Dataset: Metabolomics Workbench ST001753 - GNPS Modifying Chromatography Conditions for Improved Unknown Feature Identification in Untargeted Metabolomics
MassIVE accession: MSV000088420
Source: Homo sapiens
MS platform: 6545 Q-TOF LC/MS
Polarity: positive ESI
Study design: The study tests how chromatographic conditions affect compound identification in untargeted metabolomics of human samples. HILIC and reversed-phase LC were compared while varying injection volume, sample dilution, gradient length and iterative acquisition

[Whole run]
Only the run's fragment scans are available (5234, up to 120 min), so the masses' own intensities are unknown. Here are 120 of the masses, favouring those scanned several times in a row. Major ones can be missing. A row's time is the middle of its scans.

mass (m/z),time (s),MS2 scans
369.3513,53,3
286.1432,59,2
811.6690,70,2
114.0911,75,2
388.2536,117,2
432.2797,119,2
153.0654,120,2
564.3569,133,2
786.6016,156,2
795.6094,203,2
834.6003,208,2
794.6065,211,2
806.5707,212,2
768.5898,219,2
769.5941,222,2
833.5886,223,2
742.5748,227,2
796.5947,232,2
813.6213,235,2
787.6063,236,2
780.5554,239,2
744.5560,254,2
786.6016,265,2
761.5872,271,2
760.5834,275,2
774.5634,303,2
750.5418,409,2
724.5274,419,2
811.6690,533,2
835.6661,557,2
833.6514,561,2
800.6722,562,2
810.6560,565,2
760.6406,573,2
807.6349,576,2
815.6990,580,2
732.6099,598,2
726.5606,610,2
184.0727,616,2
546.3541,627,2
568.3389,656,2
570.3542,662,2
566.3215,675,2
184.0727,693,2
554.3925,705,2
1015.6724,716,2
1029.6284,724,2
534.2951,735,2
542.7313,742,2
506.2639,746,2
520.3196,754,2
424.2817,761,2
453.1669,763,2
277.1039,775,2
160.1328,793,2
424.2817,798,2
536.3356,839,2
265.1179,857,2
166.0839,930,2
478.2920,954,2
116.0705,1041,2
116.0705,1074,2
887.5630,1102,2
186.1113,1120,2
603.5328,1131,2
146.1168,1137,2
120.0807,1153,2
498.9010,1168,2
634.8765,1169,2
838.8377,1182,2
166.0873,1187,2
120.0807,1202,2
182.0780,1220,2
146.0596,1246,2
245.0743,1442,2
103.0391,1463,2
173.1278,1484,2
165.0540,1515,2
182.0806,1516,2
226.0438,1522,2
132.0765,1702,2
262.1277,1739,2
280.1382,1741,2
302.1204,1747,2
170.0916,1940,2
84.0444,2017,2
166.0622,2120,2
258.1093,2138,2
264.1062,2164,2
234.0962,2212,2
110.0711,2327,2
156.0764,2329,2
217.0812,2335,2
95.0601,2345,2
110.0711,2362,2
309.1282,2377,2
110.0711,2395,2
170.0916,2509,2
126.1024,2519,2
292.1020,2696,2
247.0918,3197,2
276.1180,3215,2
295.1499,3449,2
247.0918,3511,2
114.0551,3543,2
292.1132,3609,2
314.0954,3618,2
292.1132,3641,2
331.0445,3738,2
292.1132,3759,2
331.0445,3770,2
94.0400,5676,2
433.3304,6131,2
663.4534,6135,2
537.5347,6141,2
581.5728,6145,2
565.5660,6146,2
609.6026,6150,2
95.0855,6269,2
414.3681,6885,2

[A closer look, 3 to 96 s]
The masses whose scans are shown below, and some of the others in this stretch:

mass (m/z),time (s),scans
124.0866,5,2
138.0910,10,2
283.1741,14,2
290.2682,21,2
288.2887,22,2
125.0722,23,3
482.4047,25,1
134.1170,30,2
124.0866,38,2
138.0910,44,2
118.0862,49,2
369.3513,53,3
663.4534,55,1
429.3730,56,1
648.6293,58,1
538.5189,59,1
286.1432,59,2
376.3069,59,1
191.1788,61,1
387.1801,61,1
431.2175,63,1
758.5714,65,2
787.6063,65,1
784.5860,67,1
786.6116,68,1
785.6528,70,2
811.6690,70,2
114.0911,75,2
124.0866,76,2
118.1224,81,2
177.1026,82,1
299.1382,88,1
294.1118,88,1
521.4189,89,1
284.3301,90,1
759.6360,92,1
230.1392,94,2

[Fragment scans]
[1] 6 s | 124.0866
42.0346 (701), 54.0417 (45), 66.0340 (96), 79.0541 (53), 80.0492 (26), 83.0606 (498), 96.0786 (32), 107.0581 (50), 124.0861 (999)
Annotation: The ion is C6H10N3+.
Fragment ions: 42.0346 C2H4N+ (C4H6N2 lost); 66.0340 C4H4N+ (C2H6N2 lost); 83.0606 C4H7N2+ (C2H3N lost); 124.0861 C6H10N3+ precursor

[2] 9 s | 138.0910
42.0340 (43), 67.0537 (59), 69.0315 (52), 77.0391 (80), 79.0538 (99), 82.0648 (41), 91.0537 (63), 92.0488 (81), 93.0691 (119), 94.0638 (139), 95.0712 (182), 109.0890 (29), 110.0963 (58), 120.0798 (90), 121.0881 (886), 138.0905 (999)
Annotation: Likely formula C8H11NO ([M+H]+, ion C8H12NO+).
Ranked candidates: 2,4,6-Trimethylpyridine 1-oxide, Cc1cc(C)[n+]([O-])c(C)c1 as [M+H]+: 0.25; 1-hydroxy-2,4,5-trimethylpyridin-1-ium, Cc1cc(C)[n+](O)cc1C as [M]+: 0.13; 1-hydroxy-2,3,6-trimethylpyridin-1-ium, Cc1ccc(C)[n+](O)c1C as [M]+: 0.09; 1-hydroxy-2,3,4-trimethylpyridin-1-ium, Cc1cc[n+](O)c(C)c1C as [M]+: 0.07; 2,3,5-trimethyl-1-oxidopyridin-1-ium, Cc1cc(C)c(C)[n+]([O-])c1 as [M+H]+: 0.04; something else: 0.42
Fragment ions: 42.0340 C2H4N+ (C6H8O lost); 67.0537 C5H7+ (C3H5NO lost); 77.0391 C6H5+ (C2H7NO lost); 79.0538 C6H7+ (C2H5NO lost); 82.0648 C5H8N+ (C3H4O lost); 91.0537 C7H7+ (CH5NO lost); 92.0488 C6H6N+ (C2H6O lost); 93.0691 C7H9+ (CH3NO lost); 110.0963 C7H12N+ (CO lost); 120.0798 C8H10N+ (H2O lost); 121.0881 C8H11N+•; 138.0905 C8H12NO+ precursor

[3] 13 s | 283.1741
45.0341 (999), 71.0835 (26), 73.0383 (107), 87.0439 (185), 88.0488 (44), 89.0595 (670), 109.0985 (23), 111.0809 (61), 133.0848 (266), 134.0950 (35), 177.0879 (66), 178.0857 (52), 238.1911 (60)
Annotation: [M+H]+ of C12H26O7: Hexaethylene glycol, OCCOCCOCCOCCOCCOCCO, or an isomer much like it. Likely class: Organooxygen compounds.
Ranked candidates for C12H26O7 [M+H]+: Hexaethylene glycol, OCCOCCOCCOCCOCCOCCO: 0.47; something else: 0.53
Fragment ions: 45.0341 C2H5O+; 87.0439 C4H7O2+; 89.0595 C4H9O2+; 111.0809 C7H11O+; 133.0848 C6H13O3+

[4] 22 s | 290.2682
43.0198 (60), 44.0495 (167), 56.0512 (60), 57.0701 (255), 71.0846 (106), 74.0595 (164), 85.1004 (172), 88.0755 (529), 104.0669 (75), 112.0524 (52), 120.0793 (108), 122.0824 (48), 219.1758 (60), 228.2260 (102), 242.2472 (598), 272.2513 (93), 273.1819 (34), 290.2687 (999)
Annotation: The ion is C16H36NO3+. Likely class: Organonitrogen compounds.
Ranked candidates for C16H35NO3 [M+H]+: N,N-bis(2-hydroxyethyl)dodecan-1-amine oxide, CCCCCCCCCCCC[N+]([O-])(CCO)CCO: 0.52; something else: 0.48
Fragment ions: 44.0495 C2H6N+; 57.0701 C4H9+; 71.0846 C5H11+; 74.0595 C3H8NO+; 85.1004 C6H13+; 88.0755 C4H10NO+; 242.2472 C15H32NO+ (CH4O2 lost); 290.2687 C16H36NO3+ precursor

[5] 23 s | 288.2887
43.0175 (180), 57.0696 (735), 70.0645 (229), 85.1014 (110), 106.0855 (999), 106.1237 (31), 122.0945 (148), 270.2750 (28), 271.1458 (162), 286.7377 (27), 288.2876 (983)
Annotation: The ion is C17H38NO2+.
Fragment ions: 43.0175 C2H3O+; 57.0696 C4H9+; 85.1014 C6H13+; 288.2876 C17H38NO2+ precursor

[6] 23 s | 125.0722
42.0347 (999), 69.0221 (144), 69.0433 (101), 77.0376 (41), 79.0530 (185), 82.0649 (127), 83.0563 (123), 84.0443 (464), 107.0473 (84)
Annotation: The ion is C6H9N2O+.
Fragment ions: 42.0347 C2H4N+ (C4H5NO lost); 82.0649 C5H8N+ (HNCO lost); 84.0443 C4H6NO+ (C2H3N lost)

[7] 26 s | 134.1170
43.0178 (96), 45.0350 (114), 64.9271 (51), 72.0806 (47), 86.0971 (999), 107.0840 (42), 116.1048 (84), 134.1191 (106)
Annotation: Likely formula C6H15NO2 ([M+H]+, ion C6H16NO2+).
Fragment ions: 43.0178 C2H3O+; 72.0806 C4H10N+ (C2H6O2 lost); 86.0971 C5H12N+ (CH4O2 lost)

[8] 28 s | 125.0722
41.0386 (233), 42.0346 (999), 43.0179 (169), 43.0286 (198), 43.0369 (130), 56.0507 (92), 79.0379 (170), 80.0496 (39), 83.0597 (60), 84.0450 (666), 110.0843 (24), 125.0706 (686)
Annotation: The ion is C6H9N2O+.
Fragment ions: 41.0386 C3H5+ (C3H4N2O lost); 42.0346 C2H4N+ (C4H5NO lost); 43.0179 C2H3O+ (C4H6N2 lost); 83.0597 C4H7N2+ (C2H2O lost); 84.0450 C4H6NO+ (C2H3N lost); 125.0706 C6H9N2O+ precursor

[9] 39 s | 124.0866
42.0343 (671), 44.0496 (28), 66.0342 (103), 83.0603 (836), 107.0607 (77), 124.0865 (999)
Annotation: The ion is C6H10N3+.
Fragment ions: 42.0343 C2H4N+ (C4H6N2 lost); 66.0342 C4H4N+ (C2H6N2 lost); 83.0603 C4H7N2+ (C2H3N lost); 107.0607 C6H7N2+ (NH3 lost); 124.0865 C6H10N3+ precursor

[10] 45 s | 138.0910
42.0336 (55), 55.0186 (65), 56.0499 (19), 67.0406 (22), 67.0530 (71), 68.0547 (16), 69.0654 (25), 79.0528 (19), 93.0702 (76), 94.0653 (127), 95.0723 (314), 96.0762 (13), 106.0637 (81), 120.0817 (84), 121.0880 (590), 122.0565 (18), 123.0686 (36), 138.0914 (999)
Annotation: Likely formula C8H11NO ([M+H]+, ion C8H12NO+).
Ranked candidates: 2,4,6-Trimethylpyridine 1-oxide, Cc1cc(C)[n+]([O-])c(C)c1 as [M+H]+: 0.25; 1-hydroxy-2,4,5-trimethylpyridin-1-ium, Cc1cc(C)[n+](O)cc1C as [M]+: 0.13; 1-hydroxy-2,3,6-trimethylpyridin-1-ium, Cc1ccc(C)[n+](O)c1C as [M]+: 0.09; 1-hydroxy-2,3,4-trimethylpyridin-1-ium, Cc1cc[n+](O)c(C)c1C as [M]+: 0.07; 2,3,5-trimethyl-1-oxidopyridin-1-ium, Cc1cc(C)c(C)[n+]([O-])c1 as [M+H]+: 0.04; something else: 0.42
Fragment ions: 42.0336 C2H4N+ (C6H8O lost); 55.0186 C3H3O+ (C5H9N lost); 93.0702 C7H9+ (CH3NO lost); 94.0653 C6H8N+ (C2H4O lost); 121.0880 C8H11N+•; 138.0914 C8H12NO+ precursor

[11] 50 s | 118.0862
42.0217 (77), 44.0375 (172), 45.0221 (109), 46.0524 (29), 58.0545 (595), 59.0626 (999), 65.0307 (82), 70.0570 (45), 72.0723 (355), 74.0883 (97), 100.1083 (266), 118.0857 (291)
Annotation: The ion is C5H12NO2+. Some main peaks are unassigned, so the spectrum may be mixed.

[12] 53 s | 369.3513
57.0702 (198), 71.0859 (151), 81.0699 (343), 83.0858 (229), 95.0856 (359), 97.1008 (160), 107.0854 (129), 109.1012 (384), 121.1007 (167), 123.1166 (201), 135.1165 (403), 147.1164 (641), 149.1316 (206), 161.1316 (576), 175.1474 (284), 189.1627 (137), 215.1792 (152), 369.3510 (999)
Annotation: The ion is C27H45+. Likely class: Steroids and steroid derivatives.
Fragment ions: 57.0702 C4H9+; 71.0859 C5H11+; 81.0699 C6H9+; 83.0858 C6H11+; 95.0856 C7H11+; 97.1008 C7H13+; 107.0854 C8H11+; 109.1012 C8H13+; 121.1007 C9H13+; 123.1166 C9H15+; 135.1165 C10H15+; 147.1164 C11H15+; 149.1316 C11H17+; 161.1316 C12H17+; 175.1474 C13H19+; 189.1627 C14H21+; 215.1792 C16H23+; 369.3510 C27H45+ precursor

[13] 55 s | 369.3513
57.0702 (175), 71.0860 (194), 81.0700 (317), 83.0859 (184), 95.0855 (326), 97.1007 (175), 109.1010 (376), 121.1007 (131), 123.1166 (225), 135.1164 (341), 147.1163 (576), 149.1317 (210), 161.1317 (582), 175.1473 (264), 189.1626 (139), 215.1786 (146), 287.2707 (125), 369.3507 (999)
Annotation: The ion is C27H45+. Likely class: Steroids and steroid derivatives.
Fragment ions: 57.0702 C4H9+; 71.0860 C5H11+; 81.0700 C6H9+; 83.0859 C6H11+; 95.0855 C7H11+; 97.1007 C7H13+; 109.1010 C8H13+; 121.1007 C9H13+; 123.1166 C9H15+; 135.1164 C10H15+; 147.1163 C11H15+; 149.1317 C11H17+; 161.1317 C12H17+; 175.1473 C13H19+; 189.1626 C14H21+; 215.1786 C16H23+; 369.3507 C27H45+ precursor

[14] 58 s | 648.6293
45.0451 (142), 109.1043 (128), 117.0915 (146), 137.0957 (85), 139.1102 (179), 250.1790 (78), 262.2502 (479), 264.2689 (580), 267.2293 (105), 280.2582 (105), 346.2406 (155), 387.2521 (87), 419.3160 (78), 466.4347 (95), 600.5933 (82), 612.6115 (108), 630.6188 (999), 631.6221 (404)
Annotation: Likely the lipid Cer 42:2;O2 (C42H81NO3, [M+H]+).
Fragment ions: 117.0915 C6H13O2+; 137.0957 C9H13O+; 250.1790 C15H24NO2+; 264.2689 C18H34N+; 630.6188 C42H80NO2+ (H2O lost)

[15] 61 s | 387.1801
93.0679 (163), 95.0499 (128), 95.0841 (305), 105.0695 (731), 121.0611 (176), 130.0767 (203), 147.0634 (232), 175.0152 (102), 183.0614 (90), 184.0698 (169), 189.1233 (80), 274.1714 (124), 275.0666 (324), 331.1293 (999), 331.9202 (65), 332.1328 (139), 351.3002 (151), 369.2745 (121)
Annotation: Fragments with one fitting formula: 105.0695 C8H9+, 95.0499 C6H7O+. Formula: undetermined. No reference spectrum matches.

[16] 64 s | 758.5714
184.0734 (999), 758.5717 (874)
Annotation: Likely formula C42H80NO8P ([M+H]+, ion C42H81NO8P+). Likely class: Glycerophospholipids.
Fragment ions: 184.0734 C5H15NO4P+; 758.5717 C42H81NO8P+ precursor

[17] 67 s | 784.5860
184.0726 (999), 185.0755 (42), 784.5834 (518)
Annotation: Likely formula C44H82NO8P ([M+H]+, ion C44H83NO8P+). Likely class: Glycerophospholipids.
Fragment ions: 184.0726 C5H15NO4P+; 784.5834 C44H83NO8P+ precursor

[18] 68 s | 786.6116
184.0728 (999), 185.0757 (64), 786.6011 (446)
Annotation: Ion formula probably C43H85N3O7P+. This ion alone may not settle the call.
Fragment ions: 184.0728 C5H15NO4P+; 786.6011 C43H85N3O7P+ precursor

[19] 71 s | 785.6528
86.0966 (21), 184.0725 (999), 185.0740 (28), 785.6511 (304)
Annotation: SM 40:2;O2, C45H89N2O6P, [M+H]+; sphingomyelin by its class-specific fragments. Sum composition; the individual chains are not resolved.
Fragment ions: 184.0725 C5H15NO4P+; 785.6511 C45H90N2O6P+ precursor

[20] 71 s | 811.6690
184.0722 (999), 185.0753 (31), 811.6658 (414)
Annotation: sphingomyelin; SM 42:3;O2; C47H91N2O6P; [M+H]+.
Fragment ions: 184.0722 C5H15NO4P+; 811.6658 C47H92N2O6P+ precursor

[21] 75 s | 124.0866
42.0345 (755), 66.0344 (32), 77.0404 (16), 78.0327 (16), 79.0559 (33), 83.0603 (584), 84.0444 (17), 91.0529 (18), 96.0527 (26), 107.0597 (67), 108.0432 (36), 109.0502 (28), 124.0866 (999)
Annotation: The ion is C6H10N3+.
Fragment ions: 42.0345 C2H4N+ (C4H6N2 lost); 66.0344 C4H4N+ (C2H6N2 lost); 83.0603 C4H7N2+ (C2H3N lost); 107.0597 C6H7N2+ (NH3 lost); 124.0866 C6H10N3+ precursor

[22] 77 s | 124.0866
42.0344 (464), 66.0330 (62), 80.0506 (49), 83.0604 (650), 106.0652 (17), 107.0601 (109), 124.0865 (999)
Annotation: The ion is C6H10N3+.
Fragment ions: 42.0344 C2H4N+ (C4H6N2 lost); 66.0330 C4H4N+ (C2H6N2 lost); 83.0604 C4H7N2+ (C2H3N lost); 107.0601 C6H7N2+ (NH3 lost); 124.0865 C6H10N3+ precursor

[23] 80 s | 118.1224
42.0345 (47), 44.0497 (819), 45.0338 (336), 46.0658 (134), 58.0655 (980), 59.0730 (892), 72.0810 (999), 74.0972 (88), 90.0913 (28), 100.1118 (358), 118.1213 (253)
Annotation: Tentative: N,N-Diethylethanolamine (C6H15NO, [M+H]+), CCN(CC)CCO, or a close isomer. (Organic nitrogen compounds > Organonitrogen compounds).
Fragment ions: 44.0497 C2H6N+ (C4H10O lost); 45.0338 C2H5O+ (C4H11N lost); 46.0658 C2H8N+ (C4H8O lost); 58.0655 C3H8N+ (C3H8O lost); 72.0810 C4H10N+ (C2H6O lost); 74.0972 C4H12N+ (C2H4O lost); 100.1118 C6H14N+ (H2O lost); 118.1213 C6H16NO+ precursor

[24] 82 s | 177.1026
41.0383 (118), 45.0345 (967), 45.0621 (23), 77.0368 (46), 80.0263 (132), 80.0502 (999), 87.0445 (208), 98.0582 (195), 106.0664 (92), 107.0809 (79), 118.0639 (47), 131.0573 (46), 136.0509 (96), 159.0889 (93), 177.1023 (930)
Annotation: The ion is C10H13N2O+. A better scan would help confirm this.

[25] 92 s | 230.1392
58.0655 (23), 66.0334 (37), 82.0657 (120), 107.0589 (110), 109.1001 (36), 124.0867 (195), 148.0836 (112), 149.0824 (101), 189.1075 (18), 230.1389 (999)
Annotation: The ion is C12H16N5+. Likely class: Diazines.
Fragment ions: 58.0655 C3H8N+; 66.0334 C4H4N+; 82.0657 C5H8N+; 109.1001 C8H13+; 124.0867 C6H10N3+; 149.0824 C7H9N4+ (C5H7N lost); 230.1389 C12H16N5+ precursor

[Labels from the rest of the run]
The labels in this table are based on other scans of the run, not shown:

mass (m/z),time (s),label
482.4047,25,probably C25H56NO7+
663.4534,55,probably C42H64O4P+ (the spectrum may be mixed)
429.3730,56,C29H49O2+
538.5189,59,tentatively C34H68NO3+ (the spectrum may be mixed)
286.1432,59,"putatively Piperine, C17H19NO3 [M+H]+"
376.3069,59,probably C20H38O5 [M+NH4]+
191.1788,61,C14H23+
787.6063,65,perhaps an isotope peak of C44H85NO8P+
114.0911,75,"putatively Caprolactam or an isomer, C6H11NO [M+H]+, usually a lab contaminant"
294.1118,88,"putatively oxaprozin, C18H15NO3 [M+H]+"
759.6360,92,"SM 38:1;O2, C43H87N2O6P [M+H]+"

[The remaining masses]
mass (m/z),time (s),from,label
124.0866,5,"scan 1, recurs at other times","C6H10N3+ (perhaps background, or a peak's tail)"
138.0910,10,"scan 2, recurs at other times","probably C8H11NO [M+H]+ (perhaps background, or a peak's tail)"
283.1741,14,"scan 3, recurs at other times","Hexaethylene glycol or an isomer, C12H26O7 [M+H]+, usually a lab contaminant (perhaps background, or a peak's tail)"
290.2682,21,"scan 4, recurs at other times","C16H36NO3+ (perhaps background, or a peak's tail)"
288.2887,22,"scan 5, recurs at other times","C17H38NO2+ (perhaps background, or a peak's tail)"
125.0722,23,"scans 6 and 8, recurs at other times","C6H9N2O+ (perhaps background, or a peak's tail)"
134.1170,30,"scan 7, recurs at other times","probably C6H15NO2 [M+H]+ (perhaps background, or a peak's tail)"
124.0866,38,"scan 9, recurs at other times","C6H10N3+ (perhaps background, or a peak's tail)"
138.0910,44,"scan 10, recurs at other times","probably C8H11NO [M+H]+ (perhaps background, or a peak's tail)"
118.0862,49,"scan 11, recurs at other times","probably C5H12NO2+ (the spectrum may be mixed) (perhaps background, or a peak's tail)"
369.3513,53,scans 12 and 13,C27H45+
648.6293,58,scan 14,"likely Cer 42:2;O2, C42H81NO3 [M+H]+"
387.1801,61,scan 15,unknown
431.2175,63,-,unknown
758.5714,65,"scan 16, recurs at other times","probably C42H80NO8P [M+H]+ (perhaps background, or a peak's tail)"
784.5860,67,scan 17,probably C44H82NO8P [M+H]+
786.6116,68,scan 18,tentatively C43H85N3O7P+
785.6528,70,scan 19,"SM 40:2;O2, C45H89N2O6P [M+H]+"
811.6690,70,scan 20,"SM 42:3;O2, C47H91N2O6P [M+H]+"
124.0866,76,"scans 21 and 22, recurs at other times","C6H10N3+ (perhaps background, or a peak's tail)"
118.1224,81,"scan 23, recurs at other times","tentatively N,N-Diethylethanolamine or an isomer, C6H15NO [M+H]+, usually a lab contaminant (perhaps background, or a peak's tail)"
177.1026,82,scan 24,probably C10H13N2O+
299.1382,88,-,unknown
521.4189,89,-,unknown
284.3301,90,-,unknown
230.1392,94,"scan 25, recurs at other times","C12H16N5+ (perhaps background, or a peak's tail)"